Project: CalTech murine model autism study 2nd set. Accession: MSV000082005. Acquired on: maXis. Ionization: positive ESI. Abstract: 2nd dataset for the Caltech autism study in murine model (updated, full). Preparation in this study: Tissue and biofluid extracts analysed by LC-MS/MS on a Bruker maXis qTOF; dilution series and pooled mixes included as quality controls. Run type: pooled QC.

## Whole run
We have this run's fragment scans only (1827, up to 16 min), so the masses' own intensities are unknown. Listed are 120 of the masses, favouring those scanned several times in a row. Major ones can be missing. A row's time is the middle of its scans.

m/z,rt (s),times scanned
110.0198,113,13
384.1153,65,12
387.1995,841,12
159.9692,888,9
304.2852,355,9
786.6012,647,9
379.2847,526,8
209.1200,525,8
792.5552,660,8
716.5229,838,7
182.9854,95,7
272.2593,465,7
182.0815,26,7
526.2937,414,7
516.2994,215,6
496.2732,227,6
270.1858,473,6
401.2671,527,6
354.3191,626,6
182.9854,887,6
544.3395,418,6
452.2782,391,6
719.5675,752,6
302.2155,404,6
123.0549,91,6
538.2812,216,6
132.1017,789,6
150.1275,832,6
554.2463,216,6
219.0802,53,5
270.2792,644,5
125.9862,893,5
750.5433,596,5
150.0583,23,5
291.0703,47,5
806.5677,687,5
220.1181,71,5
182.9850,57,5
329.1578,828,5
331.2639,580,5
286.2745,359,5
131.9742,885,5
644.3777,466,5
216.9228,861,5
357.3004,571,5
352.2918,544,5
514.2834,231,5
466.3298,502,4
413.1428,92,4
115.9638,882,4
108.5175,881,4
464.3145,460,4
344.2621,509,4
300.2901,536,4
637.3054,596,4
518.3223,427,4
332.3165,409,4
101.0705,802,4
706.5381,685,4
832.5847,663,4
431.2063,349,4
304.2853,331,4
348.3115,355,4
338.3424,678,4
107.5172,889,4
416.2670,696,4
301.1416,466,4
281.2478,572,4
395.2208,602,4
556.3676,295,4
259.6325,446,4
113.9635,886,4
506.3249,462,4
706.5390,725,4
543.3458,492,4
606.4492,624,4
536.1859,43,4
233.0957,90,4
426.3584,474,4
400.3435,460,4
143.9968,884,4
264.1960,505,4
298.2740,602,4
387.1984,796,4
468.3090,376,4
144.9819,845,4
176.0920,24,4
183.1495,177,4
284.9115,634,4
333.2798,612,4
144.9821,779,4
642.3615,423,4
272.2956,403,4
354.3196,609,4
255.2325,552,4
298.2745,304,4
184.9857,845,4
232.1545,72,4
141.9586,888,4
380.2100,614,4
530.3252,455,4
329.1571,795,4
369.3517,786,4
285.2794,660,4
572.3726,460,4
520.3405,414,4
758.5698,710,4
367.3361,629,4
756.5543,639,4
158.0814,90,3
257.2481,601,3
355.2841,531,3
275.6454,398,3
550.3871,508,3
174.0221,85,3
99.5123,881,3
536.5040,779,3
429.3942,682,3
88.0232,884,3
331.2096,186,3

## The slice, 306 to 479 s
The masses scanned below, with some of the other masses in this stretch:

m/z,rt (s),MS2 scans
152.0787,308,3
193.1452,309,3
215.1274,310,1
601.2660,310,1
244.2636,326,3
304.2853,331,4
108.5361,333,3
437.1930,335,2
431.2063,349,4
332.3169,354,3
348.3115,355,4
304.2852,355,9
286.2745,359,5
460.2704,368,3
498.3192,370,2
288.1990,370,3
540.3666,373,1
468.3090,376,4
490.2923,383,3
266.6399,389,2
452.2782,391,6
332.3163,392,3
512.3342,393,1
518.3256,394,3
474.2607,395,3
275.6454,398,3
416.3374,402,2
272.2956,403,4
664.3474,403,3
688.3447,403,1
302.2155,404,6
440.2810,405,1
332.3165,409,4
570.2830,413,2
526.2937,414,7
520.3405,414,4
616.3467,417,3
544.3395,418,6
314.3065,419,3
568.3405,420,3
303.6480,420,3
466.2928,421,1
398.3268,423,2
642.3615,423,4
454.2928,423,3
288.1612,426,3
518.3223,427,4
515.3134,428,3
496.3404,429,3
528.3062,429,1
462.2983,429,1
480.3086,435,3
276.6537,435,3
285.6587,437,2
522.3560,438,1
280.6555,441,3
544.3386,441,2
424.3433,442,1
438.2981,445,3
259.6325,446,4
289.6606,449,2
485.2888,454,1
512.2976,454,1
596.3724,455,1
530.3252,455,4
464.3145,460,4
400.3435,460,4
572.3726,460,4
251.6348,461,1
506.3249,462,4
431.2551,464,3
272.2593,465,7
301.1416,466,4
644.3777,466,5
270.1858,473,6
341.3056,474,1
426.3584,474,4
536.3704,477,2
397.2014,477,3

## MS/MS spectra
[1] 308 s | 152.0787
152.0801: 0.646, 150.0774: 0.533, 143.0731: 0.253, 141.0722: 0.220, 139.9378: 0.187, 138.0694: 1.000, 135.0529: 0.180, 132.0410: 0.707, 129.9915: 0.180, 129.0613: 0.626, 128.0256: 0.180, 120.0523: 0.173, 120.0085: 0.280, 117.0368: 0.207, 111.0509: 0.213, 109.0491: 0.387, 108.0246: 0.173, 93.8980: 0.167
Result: Neutral losses: NH3 to 135.0529, CH4O to 120.0523. Fragments with one fitting formula: 109.0491 C3H9O4+.

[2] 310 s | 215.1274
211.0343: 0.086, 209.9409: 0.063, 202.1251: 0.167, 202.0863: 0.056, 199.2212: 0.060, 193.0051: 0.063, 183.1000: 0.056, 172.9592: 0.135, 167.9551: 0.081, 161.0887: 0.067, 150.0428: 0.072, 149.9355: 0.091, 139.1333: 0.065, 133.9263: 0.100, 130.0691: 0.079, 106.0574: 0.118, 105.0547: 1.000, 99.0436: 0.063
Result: Best ion formula, uncertain: C11H19O4+.
Peak formulas, by exact mass: 99.0436: C5H7O2+; 105.0547: C4H9O3+

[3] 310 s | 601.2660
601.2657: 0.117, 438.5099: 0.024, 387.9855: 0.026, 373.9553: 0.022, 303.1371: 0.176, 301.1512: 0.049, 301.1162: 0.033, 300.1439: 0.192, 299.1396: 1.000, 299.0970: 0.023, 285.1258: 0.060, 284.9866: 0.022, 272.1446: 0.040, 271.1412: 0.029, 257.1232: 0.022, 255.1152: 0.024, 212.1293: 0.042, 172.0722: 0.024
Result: The ion is C33H37N4O7+.
Peak formulas, by exact mass: 212.1293: C11H18NO3+; 299.1396: C17H19N2O3+; 301.1512: C12H21N4O5+; 303.1371: C21H19O2+; 601.2657: C33H37N4O7+ precursor

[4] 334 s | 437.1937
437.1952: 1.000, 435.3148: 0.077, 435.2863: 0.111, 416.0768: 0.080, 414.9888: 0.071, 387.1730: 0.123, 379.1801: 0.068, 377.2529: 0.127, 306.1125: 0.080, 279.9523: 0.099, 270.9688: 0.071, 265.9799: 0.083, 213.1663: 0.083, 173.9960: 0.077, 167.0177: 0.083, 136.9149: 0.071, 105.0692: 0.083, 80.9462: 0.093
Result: Best ion formula, uncertain: C24H30NaO6+. Another ion of the same compound would help confirm this.

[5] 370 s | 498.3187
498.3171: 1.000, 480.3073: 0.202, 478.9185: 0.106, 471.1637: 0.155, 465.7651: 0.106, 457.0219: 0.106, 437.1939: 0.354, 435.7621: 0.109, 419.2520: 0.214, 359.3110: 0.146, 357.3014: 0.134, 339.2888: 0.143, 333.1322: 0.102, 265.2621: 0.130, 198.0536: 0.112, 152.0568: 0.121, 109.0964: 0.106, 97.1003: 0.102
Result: Neutral losses: H2O to 480.3073, C2H8NO4P to 357.3014.

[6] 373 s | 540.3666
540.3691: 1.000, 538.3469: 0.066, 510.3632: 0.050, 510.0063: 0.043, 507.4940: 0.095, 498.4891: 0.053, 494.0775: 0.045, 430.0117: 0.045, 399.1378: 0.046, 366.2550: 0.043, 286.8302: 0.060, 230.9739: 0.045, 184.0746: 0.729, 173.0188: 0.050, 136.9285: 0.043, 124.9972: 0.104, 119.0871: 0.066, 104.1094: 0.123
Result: Best ion formula, uncertain: C26H55NO8P+.

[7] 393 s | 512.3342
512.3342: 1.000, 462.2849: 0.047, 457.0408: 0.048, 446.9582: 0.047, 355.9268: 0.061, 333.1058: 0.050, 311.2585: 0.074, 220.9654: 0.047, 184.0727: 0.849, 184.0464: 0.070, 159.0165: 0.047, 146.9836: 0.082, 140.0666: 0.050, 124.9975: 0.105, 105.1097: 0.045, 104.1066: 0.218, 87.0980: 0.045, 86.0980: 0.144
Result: Likely formula C24H50NO8P ([M+H]+, ion C24H51NO8P+). Class: Glycerophospholipids.
Peak formulas, by exact mass: 104.1066: C5H14NO+; 146.9836: C4H4O4P+; 184.0727: C5H15NO4P+; 311.2585: C19H35O3+; 512.3342: C24H51NO8P+ precursor

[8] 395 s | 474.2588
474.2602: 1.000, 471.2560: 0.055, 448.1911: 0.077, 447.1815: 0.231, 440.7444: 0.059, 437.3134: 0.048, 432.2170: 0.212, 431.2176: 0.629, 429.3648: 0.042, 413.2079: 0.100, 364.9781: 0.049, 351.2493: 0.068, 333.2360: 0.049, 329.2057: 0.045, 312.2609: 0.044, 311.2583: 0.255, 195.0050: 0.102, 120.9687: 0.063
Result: Likely formula C21H42NO7P ([M+Na]+, ion C21H42NNaO7P+).
Peak formulas, by exact mass: 120.9687: C2H2O4P+; 311.2583: C19H35O3+; 351.2493: C19H36NaO4+; 413.2079: C19H35NaO6P+ (loss of C2H7NO); 431.2176: C19H37NaO7P+ (loss of C2H5N); 474.2602: C21H42NNaO7P+ precursor

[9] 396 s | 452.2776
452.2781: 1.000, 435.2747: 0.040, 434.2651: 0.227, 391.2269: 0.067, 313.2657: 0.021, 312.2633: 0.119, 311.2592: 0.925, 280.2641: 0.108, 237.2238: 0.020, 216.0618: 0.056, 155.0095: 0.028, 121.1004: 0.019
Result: Appears at about the same time as scan 8, and the two masses fit one molecule, C21H42NO7P, as [M+Na]+ there and [M+H]+ here. Lipid: LPE 16:1 (C21H42NO7P, [M+H]+).
Peak formulas, by exact mass: 280.2641: C18H34NO+; 311.2592: C19H35O3+; 434.2651: C21H41NO6P+ (loss of H2O); 452.2781: C21H43NO7P+ precursor

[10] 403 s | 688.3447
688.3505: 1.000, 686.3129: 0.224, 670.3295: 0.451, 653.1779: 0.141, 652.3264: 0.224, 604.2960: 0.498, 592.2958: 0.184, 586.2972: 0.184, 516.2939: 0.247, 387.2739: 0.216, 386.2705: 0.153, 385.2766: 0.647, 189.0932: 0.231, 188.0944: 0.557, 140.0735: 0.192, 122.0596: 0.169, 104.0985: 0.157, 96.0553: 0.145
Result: Fragments with one fitting formula: 96.0553 C4H6N3+.

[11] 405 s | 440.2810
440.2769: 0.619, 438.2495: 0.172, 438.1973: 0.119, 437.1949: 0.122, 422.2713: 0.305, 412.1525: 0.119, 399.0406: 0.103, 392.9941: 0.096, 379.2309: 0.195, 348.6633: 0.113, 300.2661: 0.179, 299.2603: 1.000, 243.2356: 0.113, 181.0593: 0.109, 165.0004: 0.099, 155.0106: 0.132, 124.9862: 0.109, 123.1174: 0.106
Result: Neutral losses: H2O to 422.2713. Fragments with one fitting formula: 123.1174 C9H15+.

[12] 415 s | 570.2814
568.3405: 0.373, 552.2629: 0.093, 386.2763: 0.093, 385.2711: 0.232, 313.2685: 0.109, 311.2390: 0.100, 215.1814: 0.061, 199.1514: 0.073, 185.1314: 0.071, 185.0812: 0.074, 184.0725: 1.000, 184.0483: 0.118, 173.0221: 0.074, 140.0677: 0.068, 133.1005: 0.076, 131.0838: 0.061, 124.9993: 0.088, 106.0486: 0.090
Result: A weak lead: LPS 22:6, C28H44NO9P, [M+H]+. This scan alone may not settle the call.
Peak formulas, by exact mass: 124.9993: C2H6O4P+; 133.1005: C10H13+; 184.0725: C5H15NO4P+; 185.0812: C9H13O4+

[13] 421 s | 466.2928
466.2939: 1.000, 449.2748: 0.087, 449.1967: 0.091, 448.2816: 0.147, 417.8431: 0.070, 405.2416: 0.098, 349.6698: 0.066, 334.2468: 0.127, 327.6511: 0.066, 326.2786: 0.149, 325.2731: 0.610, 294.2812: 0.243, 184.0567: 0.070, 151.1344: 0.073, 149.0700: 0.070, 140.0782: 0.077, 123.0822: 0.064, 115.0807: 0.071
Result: [M+H]+ of LPE 17:1, C22H44NO7P (rule-based lipid annotation).
Peak formulas, by exact mass: 325.2731: C20H37O3+; 405.2416: C20H38O6P+ (loss of C2H7NO); 448.2816: C22H43NO6P+ (loss of H2O); 466.2939: C22H45NO7P+ precursor

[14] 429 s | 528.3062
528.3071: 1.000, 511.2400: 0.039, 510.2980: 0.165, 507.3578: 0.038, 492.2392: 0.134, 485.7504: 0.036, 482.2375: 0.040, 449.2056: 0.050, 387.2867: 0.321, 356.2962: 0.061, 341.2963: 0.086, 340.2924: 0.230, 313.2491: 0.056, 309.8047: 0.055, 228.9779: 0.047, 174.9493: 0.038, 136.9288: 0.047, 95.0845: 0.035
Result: LPE 22:5, C27H46NO7P, [M+H]+; lysophosphatidylethanolamine by its class-specific fragments. The chain is known only by its carbons and double bonds.
Peak formulas, by exact mass: 228.9779: C7H4NO6P+•; 356.2962: C24H38NO+; 510.2980: C27H45NO6P+ (loss of H2O); 528.3071: C27H47NO7P+ precursor

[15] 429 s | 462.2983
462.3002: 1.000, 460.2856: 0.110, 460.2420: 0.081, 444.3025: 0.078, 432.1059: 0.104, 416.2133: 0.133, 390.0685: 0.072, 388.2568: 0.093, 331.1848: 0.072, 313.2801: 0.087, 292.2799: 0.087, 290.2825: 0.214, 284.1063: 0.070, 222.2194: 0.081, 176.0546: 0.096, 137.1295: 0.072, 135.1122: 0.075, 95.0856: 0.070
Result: Best ion formula, uncertain: C23H45NO6P+. This scan alone may not settle the call.

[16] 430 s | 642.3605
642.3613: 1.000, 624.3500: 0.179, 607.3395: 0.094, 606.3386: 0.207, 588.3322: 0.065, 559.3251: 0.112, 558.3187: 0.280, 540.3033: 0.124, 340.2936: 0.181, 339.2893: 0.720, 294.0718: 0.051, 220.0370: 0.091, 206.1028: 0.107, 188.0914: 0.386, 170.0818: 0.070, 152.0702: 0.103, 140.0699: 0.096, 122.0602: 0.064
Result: Neutral losses: H2O to 624.3500, 2 H2O to 606.3386. Fragments with one fitting formula: 170.0818 C8H12NO3+, 122.0602 C7H8NO+.

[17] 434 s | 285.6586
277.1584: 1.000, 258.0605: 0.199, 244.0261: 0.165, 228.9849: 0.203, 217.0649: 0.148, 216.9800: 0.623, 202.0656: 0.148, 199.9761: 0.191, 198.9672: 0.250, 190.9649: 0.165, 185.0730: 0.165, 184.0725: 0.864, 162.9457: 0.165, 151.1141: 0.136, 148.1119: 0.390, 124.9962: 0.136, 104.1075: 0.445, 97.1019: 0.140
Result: Unknown.

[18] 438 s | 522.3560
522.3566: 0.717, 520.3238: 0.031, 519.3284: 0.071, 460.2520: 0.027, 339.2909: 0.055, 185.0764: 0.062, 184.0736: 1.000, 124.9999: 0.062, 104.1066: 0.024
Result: Fragments are those of a lysophosphatidylcholine. Mass fits LPC 18:1, C26H52NO7P, as [M+H]+. The chain is known only by its carbons and double bonds.
Peak formulas, by exact mass: 124.9999: C2H6O4P+; 184.0736: C5H15NO4P+; 339.2909: C21H39O3+; 522.3566: C26H53NO7P+ precursor

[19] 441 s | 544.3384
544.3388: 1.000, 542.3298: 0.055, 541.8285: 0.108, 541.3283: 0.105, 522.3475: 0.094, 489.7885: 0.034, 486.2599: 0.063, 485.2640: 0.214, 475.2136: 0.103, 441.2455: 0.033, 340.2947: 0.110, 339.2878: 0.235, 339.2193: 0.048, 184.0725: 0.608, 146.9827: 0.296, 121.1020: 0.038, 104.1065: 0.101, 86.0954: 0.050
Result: Comes out with scan 18, and the two masses fit one molecule, C26H52NO7P, as [M+H]+ there and [M+Na]+ here. So this ion is probably C26H52NNaO7P+.
Peak formulas, by exact mass: 104.1065: C5H14NO+; 121.1020: C9H13+; 146.9827: C2H5NaO4P+; 339.2878: C19H40NaO3+; 485.2640: C23H43NaO7P+ (loss of C3H9N); 486.2599: C22H42NNaO7P+ (loss of C4H10); 544.3388: C26H52NNaO7P+ precursor

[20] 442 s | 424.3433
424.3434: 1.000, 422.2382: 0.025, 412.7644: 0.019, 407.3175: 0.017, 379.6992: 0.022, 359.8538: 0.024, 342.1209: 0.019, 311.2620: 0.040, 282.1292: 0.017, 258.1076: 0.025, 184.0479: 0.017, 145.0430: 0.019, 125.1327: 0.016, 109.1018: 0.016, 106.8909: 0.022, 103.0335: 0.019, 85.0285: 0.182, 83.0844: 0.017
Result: The ion is C25H46NO4+.
Peak formulas, by exact mass: 85.0285: C4H5O2+; 109.1018: C8H13+; 125.1327: C9H17+; 311.2620: C22H33N+•; 407.3175: C25H43O4+ (loss of NH3); 424.3434: C25H46NO4+ precursor

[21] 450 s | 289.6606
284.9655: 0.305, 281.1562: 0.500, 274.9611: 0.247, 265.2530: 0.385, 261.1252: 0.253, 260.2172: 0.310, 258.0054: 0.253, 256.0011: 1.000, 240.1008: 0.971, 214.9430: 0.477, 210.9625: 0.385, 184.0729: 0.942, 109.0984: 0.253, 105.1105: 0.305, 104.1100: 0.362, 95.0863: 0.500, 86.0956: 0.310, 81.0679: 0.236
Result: Fragments with one fitting formula: 86.0956 C5H12N+.

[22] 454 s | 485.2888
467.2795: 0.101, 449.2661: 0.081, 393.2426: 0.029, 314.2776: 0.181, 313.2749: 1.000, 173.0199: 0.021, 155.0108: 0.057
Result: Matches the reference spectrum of LPG 16:0: C22H45O9P, ion [M+H]+.
Peak formulas, by exact mass: 155.0108: C3H8O5P+; 313.2749: C19H37O3+; 449.2661: C22H42O7P+ (loss of 2 H2O)

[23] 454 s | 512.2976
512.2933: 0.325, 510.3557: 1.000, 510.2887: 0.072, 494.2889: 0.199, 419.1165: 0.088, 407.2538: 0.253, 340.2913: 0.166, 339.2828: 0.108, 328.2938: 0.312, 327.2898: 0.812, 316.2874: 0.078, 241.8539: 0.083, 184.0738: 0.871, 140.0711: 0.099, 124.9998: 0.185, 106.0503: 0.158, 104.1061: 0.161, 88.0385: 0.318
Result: The ion is C23H47NO9P+.
Peak formulas, by exact mass: 88.0385: C3H6NO2+; 104.1061: C5H14NO+; 106.0503: C3H8NO3+; 124.9998: C2H6O4P+; 140.0711: C7H10NO2+; 184.0738: C5H15NO4P+; 327.2898: C20H39O3+; 407.2538: C20H40O6P+; 494.2889: C23H45NO8P+ (loss of H2O); 512.2933: C23H47NO9P+ precursor

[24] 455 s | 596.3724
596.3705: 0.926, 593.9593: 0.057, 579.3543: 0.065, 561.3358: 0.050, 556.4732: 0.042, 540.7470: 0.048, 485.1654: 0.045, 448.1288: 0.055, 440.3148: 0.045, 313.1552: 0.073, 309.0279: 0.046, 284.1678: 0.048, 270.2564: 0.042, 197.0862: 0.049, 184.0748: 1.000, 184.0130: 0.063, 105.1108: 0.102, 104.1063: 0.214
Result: Level 3: LPC 24:6 | C32H54NO7P | [M+H]+.
Peak formulas, by exact mass: 104.1063: C5H14NO+; 313.1552: C16H26O4P+; 561.3358: C32H50O6P+ (loss of H2O + NH3); 596.3705: C32H55NO7P+ precursor

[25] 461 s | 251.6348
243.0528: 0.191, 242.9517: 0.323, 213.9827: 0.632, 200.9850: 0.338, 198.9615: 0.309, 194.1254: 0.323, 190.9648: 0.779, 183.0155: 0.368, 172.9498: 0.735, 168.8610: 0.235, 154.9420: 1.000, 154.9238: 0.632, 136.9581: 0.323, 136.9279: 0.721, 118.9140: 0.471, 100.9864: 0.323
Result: Likely inorganic or metal-containing ion.

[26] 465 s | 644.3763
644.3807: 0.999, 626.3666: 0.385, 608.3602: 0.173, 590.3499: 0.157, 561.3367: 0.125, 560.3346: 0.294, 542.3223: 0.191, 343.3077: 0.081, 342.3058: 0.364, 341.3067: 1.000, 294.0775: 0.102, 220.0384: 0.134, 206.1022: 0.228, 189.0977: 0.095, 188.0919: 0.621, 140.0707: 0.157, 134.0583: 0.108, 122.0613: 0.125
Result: Likely formula C29H58NO12P ([M+H]+, ion C29H59NO12P+).
Peak formulas, by exact mass: 140.0707: C7H10NO2+; 188.0919: C8H14NO4+; 206.1022: C8H16NO5+; 341.3067: C21H41O3+; 560.3346: C28H51NO8P+; 626.3666: C29H57NO11P+ (loss of H2O); 644.3807: C29H59NO12P+ precursor
Structure candidates for C29H58NO12P [M+H]+, most likely first: CCCCCCCCCCCCCCCCCC(=O)OCC(O)COP(=O)(O)OCCNCC1(O)OCC(O)C(O)C1O: 0.18; CCCCCCCCCCCCCCCCCC(=O)OC(CO)COP(=O)(O)OCCNCC1(O)OCC(O)C(O)C1O: 0.17; not listed: 0.65

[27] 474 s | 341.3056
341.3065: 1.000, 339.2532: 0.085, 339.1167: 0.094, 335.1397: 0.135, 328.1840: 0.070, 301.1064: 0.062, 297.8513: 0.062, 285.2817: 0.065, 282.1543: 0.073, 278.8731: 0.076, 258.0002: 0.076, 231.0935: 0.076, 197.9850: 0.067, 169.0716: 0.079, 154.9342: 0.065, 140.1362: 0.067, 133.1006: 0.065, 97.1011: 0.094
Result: Best ion formula, uncertain: C21H41O3+. Possibly formed in the source.

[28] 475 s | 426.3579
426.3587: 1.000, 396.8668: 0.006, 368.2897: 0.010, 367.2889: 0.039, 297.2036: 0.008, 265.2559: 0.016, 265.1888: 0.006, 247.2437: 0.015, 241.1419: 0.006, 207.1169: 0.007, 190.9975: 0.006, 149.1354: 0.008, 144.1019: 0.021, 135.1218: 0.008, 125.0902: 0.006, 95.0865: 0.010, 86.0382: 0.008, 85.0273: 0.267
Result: The ion is C25H48NO4+. This scan alone may not settle the call.

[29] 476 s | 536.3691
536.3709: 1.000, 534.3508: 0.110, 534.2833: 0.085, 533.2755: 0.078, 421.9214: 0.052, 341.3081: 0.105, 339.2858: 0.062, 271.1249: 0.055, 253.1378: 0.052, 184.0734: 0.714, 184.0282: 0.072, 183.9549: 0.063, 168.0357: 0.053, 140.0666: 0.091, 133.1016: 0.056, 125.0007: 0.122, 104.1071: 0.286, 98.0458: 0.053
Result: Lipid: LPC 19:1 (C27H54NO7P, [M+H]+).
Peak formulas, by exact mass: 104.1071: C5H14NO+; 125.0007: C2H6O4P+; 133.1016: C10H13+; 184.0282: C8H9O3P+•; 184.0734: C5H15NO4P+; 341.3081: C24H39N+•; 536.3709: C27H55NO7P+ precursor

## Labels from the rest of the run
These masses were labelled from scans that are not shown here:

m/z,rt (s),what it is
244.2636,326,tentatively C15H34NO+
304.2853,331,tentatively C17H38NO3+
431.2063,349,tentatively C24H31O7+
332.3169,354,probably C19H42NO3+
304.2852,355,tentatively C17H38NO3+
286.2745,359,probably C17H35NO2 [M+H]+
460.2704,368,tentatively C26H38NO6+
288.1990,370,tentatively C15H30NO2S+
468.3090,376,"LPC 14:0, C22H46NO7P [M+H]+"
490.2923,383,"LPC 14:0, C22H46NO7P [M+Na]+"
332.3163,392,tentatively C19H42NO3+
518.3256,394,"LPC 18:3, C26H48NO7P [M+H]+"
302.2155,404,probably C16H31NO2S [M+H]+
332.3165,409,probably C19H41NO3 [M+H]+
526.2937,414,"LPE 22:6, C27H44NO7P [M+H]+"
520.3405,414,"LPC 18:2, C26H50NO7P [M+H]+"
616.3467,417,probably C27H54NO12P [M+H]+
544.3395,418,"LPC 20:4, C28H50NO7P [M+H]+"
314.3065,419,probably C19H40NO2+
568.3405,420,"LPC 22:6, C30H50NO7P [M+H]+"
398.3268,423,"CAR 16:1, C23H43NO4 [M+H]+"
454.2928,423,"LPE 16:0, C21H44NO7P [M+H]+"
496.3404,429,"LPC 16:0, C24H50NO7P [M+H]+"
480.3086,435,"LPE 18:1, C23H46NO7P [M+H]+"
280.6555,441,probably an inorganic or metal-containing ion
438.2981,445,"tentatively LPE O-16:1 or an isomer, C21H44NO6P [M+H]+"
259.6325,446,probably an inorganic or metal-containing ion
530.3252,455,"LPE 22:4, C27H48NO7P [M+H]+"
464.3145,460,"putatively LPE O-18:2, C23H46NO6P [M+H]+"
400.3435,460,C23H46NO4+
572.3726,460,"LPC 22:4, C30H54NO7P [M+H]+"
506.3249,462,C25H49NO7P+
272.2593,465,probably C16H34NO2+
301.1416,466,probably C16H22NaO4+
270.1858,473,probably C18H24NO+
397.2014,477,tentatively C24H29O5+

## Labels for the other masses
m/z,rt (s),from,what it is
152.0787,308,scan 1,unknown
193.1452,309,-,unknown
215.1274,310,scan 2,tentatively C11H19O4+
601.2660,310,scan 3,C33H37N4O7+
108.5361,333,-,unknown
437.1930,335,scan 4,tentatively C24H30NaO6+
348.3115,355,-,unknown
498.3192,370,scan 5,unknown
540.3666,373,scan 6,tentatively C26H55NO8P+
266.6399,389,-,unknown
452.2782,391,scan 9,"LPE 16:1, C21H42NO7P [M+H]+"
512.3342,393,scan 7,probably C24H50NO8P [M+H]+
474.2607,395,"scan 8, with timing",probably [M+Na]+ of the molecule that gives 452.2782 (LPE 16:1)
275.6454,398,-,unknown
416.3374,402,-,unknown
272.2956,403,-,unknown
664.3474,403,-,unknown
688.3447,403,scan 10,unknown
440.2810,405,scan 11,unknown
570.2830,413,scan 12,"tentatively LPS 22:6, C28H44NO9P [M+H]+"
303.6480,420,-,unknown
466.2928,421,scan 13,"LPE 17:1, C22H44NO7P [M+H]+"
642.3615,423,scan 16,unknown
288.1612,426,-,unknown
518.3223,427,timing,probably [M+Na]+ of the molecule that gives 496.3404 (LPC 16:0)
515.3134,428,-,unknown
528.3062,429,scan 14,"LPE 22:5, C27H46NO7P [M+H]+"
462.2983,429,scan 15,tentatively C23H45NO6P+
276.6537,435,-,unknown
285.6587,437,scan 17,unknown
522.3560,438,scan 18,"LPC 18:1, C26H52NO7P [M+H]+"
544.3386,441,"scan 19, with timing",probably [M+Na]+ of the molecule that gives 522.3560 (LPC 18:1)
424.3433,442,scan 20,C25H46NO4+
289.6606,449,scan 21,unknown
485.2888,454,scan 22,"putatively LPG 16:0, C22H45O9P [M+H]+"
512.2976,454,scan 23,C23H47NO9P+
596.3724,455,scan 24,"LPC 24:6, C32H54NO7P [M+H]+"
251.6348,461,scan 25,probably an inorganic or metal-containing ion
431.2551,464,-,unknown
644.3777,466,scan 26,probably C29H58NO12P [M+H]+
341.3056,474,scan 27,tentatively C21H41O3+
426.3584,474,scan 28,probably C25H48NO4+
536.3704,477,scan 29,"LPC 19:1, C27H54NO7P [M+H]+"

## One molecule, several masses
- At 391 s, 2 masses probably come from one molecule, LPE 16:1 (C21H42NO7P): 452.2782 [M+H]+ and 474.2607 [M+Na]+.
- At 429 s, 2 masses probably come from one molecule, LPC 16:0 (C24H50NO7P): 496.3404 [M+H]+ and 518.3223 [M+Na]+.
- At 438 s, 2 masses probably come from one molecule, LPC 18:1 (C26H52NO7P): 522.3560 [M+H]+ and 544.3386 [M+Na]+.